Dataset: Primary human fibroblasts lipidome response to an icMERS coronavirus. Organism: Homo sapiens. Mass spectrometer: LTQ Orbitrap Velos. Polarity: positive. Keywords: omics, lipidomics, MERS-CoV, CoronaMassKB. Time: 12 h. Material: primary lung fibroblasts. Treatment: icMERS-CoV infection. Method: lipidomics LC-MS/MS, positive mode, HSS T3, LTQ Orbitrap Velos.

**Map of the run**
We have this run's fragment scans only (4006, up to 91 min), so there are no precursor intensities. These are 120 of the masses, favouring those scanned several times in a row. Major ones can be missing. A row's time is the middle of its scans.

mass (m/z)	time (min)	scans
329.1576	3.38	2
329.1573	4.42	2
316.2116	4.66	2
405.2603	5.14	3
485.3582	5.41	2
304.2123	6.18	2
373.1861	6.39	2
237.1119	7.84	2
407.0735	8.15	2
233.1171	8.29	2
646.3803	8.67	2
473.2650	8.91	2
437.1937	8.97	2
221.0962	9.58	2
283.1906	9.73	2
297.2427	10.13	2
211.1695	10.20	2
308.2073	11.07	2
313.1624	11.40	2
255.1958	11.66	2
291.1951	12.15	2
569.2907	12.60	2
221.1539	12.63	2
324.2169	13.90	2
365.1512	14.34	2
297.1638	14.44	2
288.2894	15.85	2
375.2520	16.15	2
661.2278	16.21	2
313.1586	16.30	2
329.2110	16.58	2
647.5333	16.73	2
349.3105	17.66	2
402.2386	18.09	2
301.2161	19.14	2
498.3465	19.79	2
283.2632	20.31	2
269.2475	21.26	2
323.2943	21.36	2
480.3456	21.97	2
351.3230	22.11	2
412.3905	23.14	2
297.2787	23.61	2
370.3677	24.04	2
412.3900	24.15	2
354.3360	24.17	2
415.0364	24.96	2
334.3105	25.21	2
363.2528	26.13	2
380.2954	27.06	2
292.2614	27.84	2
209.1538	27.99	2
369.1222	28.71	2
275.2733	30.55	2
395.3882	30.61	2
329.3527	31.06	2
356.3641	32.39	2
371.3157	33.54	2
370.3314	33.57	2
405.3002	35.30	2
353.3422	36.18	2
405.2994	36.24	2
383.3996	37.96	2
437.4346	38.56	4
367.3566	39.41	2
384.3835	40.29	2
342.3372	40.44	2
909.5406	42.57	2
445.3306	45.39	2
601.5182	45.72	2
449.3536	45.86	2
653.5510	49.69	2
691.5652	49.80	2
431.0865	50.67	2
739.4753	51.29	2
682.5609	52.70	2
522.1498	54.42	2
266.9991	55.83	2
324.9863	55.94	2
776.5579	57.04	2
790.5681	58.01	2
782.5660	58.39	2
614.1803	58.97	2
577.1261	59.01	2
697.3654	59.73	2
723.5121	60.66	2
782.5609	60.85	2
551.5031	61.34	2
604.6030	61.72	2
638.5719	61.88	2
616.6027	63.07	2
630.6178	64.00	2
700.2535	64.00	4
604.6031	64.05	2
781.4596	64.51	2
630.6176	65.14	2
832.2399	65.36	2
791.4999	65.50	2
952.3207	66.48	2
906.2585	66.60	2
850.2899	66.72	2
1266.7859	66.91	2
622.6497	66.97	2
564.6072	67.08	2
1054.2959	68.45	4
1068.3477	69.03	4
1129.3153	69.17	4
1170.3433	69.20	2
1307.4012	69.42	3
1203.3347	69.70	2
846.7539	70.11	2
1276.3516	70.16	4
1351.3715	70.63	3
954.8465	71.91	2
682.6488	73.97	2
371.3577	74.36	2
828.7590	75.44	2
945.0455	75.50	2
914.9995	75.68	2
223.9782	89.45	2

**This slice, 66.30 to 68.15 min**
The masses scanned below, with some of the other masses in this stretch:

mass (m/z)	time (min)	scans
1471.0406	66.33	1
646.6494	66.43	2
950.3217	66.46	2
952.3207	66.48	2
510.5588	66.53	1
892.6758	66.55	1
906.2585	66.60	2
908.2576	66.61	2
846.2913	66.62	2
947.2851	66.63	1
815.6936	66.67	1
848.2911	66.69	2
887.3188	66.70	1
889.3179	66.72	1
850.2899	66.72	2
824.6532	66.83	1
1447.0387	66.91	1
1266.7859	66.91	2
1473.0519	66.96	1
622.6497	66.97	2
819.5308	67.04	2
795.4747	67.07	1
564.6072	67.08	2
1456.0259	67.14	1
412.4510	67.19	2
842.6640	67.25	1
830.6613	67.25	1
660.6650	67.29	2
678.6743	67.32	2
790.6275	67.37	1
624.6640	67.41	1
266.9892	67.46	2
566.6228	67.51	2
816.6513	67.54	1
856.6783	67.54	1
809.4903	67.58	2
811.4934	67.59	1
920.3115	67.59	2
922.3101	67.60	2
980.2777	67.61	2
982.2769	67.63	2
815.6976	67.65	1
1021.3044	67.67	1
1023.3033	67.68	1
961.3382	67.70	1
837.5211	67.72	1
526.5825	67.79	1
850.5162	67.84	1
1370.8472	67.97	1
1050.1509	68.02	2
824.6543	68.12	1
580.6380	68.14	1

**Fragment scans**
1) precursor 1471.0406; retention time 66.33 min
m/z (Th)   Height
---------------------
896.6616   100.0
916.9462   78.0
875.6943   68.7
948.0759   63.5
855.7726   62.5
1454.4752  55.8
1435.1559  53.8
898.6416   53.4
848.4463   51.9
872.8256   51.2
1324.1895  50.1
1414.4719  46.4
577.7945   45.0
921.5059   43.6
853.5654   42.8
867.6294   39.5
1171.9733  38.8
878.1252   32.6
Best ion formula, uncertain: C81H150NO17P2+. This scan alone may not settle the call. Some main peaks are unassigned, so the spectrum may be mixed.

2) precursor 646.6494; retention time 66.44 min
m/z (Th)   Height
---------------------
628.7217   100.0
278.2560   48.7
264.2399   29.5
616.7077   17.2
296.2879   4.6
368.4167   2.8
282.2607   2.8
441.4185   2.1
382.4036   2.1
Ion formula C43H84NO2+; adduct and structure open. This scan alone may not settle the call. Some main peaks are unassigned, so the spectrum may be mixed.

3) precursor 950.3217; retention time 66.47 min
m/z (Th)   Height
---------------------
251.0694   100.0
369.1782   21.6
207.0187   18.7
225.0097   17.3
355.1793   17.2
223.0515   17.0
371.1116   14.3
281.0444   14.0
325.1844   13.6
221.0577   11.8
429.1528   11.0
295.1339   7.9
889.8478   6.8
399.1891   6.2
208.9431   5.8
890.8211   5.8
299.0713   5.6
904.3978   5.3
Likely siloxane background ion. This scan alone may not settle the call.

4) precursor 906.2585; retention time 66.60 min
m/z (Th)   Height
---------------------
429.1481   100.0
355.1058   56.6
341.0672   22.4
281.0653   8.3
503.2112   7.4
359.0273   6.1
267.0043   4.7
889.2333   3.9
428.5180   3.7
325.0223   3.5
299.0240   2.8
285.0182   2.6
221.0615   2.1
Likely siloxane background ion. This scan alone may not settle the call.

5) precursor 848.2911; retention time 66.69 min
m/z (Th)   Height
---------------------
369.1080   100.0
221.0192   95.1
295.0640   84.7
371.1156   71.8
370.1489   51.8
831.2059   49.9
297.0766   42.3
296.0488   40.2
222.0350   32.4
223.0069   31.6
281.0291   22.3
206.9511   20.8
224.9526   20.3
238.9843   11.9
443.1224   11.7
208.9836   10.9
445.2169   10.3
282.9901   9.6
Likely siloxane background ion. This scan alone may not settle the call.

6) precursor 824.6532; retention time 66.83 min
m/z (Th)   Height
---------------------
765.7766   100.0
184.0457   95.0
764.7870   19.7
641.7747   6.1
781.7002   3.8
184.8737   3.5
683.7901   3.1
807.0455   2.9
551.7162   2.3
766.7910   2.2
Best ion formula, uncertain: C48H91NO7P+. This scan alone may not settle the call. Some main peaks are unassigned, so the spectrum may be mixed.

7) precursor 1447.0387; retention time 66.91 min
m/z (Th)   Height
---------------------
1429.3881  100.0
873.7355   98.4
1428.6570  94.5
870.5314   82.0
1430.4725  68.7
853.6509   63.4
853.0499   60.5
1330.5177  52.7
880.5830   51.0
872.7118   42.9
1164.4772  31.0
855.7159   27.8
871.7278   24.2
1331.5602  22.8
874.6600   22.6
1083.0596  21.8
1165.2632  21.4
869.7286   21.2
Best ion formula, uncertain: C79H150NO17P2+. Some main peaks are unassigned, so the spectrum may be mixed.

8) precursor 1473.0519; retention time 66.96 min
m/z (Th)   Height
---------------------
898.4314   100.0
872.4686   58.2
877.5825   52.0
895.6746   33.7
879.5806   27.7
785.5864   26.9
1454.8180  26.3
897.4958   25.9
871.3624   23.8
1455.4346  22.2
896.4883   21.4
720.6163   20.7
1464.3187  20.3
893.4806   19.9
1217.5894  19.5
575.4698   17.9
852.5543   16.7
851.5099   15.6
Best ion formula, uncertain: C81H152NO17P2+. This scan alone may not settle the call. Some main peaks are unassigned, so the spectrum may be mixed.

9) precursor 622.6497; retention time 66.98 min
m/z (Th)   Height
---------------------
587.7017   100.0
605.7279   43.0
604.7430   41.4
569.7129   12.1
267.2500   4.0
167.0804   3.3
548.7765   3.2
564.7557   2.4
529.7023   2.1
Ion formula C41H84NO2+; adduct and structure open. This scan alone may not settle the call. Some main peaks are unassigned, so the spectrum may be mixed.

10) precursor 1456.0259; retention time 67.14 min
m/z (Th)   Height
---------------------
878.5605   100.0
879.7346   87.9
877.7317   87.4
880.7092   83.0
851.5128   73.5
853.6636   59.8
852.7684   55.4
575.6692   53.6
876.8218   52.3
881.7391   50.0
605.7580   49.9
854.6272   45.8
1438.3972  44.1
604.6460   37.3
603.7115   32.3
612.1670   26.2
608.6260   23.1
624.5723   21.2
Best ion formula, uncertain: C81H149O17P2+. This ion alone may not settle the call. Some main peaks are unassigned, so the spectrum may be mixed.

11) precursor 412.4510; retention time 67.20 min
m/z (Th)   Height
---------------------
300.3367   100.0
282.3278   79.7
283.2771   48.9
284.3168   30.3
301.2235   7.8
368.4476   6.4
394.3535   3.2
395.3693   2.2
Ion formula C27H58NO+; adduct and structure open. This scan alone may not settle the call.

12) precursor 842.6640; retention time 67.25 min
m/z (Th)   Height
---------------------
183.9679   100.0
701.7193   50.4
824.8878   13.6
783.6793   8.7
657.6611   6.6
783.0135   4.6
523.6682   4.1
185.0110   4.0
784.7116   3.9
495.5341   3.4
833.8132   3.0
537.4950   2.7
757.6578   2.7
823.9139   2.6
Best ion formula, uncertain: C48H93NO8P+. This scan alone may not settle the call. Some main peaks are unassigned, so the spectrum may be mixed.

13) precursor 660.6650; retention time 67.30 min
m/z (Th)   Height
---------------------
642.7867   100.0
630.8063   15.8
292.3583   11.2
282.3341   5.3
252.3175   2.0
Ion formula C44H86NO2+; adduct and structure open. This scan alone may not settle the call. Some main peaks are unassigned, so the spectrum may be mixed.

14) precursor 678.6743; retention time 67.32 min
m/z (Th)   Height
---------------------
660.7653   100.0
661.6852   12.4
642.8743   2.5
Likely inorganic or metal-containing ion.

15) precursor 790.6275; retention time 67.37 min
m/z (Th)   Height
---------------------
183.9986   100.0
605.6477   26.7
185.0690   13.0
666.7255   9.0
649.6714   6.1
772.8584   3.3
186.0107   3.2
Best ion formula, uncertain: C44H89NO8P+. This scan alone may not settle the call.

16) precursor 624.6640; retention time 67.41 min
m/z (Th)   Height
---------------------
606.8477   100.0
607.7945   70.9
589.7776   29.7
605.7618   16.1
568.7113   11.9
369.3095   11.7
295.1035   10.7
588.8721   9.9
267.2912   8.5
Likely inorganic or metal-containing ion.

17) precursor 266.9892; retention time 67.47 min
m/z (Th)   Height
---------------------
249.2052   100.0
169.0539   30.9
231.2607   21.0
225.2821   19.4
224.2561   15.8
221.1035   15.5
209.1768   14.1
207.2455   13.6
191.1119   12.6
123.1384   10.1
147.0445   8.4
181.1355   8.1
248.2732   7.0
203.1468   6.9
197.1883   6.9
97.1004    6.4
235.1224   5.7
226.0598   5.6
Likely inorganic or metal-containing ion. This scan alone may not settle the call.

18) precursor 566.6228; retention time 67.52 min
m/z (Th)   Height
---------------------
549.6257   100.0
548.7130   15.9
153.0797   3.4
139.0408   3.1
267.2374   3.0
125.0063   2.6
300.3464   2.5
Best ion formula, uncertain: C38H80NO+. This scan alone may not settle the call.

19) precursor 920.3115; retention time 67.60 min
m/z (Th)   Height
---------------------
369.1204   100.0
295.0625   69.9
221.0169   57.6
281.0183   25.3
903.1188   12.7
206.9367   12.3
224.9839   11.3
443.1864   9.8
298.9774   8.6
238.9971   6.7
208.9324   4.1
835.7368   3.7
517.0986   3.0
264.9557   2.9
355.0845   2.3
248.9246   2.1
Likely siloxane background ion. This scan alone may not settle the call.

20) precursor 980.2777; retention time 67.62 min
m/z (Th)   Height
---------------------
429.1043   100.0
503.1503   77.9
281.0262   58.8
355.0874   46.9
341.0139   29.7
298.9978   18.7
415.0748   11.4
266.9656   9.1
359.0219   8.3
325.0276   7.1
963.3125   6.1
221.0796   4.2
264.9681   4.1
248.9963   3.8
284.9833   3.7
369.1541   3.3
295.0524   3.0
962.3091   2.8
Likely siloxane background ion. This scan alone may not settle the call.

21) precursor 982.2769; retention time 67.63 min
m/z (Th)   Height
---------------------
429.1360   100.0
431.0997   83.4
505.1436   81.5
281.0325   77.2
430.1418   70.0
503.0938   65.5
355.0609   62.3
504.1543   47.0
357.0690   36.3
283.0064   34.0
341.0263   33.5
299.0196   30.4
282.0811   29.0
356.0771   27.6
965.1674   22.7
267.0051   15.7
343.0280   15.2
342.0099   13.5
Likely siloxane background ion. This scan alone may not settle the call.

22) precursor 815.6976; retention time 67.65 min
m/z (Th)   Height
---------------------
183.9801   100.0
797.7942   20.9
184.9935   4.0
Best ion formula, uncertain: C47H96N2O6P+. This ion alone may not settle the call.

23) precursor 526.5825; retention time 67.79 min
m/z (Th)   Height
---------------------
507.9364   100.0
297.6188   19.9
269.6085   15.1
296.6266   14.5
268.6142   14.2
Likely inorganic or metal-containing ion. This scan alone may not settle the call.

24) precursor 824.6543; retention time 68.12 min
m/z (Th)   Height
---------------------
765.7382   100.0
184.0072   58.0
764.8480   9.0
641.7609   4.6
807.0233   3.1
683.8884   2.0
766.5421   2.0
Best ion formula, uncertain: C48H91NO7P+. This scan alone may not settle the call. Some main peaks are unassigned, so the spectrum may be mixed.

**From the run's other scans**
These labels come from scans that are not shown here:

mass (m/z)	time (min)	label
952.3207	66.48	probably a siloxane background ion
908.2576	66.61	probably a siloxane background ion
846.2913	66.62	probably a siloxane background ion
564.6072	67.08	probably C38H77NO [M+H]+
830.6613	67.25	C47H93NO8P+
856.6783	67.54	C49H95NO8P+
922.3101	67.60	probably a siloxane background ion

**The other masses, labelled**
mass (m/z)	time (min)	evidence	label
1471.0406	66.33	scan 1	tentatively C81H150NO17P2+ (the spectrum may be mixed)
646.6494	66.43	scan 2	probably C43H84NO2+ (the spectrum may be mixed)
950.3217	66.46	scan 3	probably a siloxane background ion
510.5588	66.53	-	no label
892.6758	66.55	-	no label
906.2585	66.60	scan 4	probably a siloxane background ion
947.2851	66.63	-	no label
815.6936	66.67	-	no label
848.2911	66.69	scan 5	probably a siloxane background ion
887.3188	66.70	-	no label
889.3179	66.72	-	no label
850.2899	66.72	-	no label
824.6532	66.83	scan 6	tentatively C48H91NO7P+ (the spectrum may be mixed)
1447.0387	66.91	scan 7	tentatively C79H150NO17P2+ (the spectrum may be mixed)
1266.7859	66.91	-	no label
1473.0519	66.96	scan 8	tentatively C81H152NO17P2+ (the spectrum may be mixed)
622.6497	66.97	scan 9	probably C41H84NO2+ (the spectrum may be mixed)
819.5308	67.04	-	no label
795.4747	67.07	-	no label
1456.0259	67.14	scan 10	tentatively C81H149O17P2+ (the spectrum may be mixed)
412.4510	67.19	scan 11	probably C27H58NO+
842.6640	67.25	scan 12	tentatively C48H93NO8P+ (the spectrum may be mixed)
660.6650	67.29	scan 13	probably C44H86NO2+ (the spectrum may be mixed)
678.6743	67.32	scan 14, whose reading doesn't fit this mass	no label
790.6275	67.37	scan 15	tentatively C44H89NO8P+
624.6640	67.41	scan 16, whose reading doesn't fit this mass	no label
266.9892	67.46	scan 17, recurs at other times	probably an inorganic or metal-containing ion (perhaps background, or a peak's tail)
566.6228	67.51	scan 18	tentatively C38H80NO+
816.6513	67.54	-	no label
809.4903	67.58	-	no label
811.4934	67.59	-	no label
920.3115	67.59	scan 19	probably a siloxane background ion
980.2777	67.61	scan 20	probably a siloxane background ion
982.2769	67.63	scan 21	probably a siloxane background ion
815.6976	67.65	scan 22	tentatively C47H96N2O6P+
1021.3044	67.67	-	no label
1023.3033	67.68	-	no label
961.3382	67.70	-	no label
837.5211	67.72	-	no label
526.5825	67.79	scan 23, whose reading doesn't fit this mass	no label
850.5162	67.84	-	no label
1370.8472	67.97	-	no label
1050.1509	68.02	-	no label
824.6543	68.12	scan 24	tentatively C48H91NO7P+ (the spectrum may be mixed)
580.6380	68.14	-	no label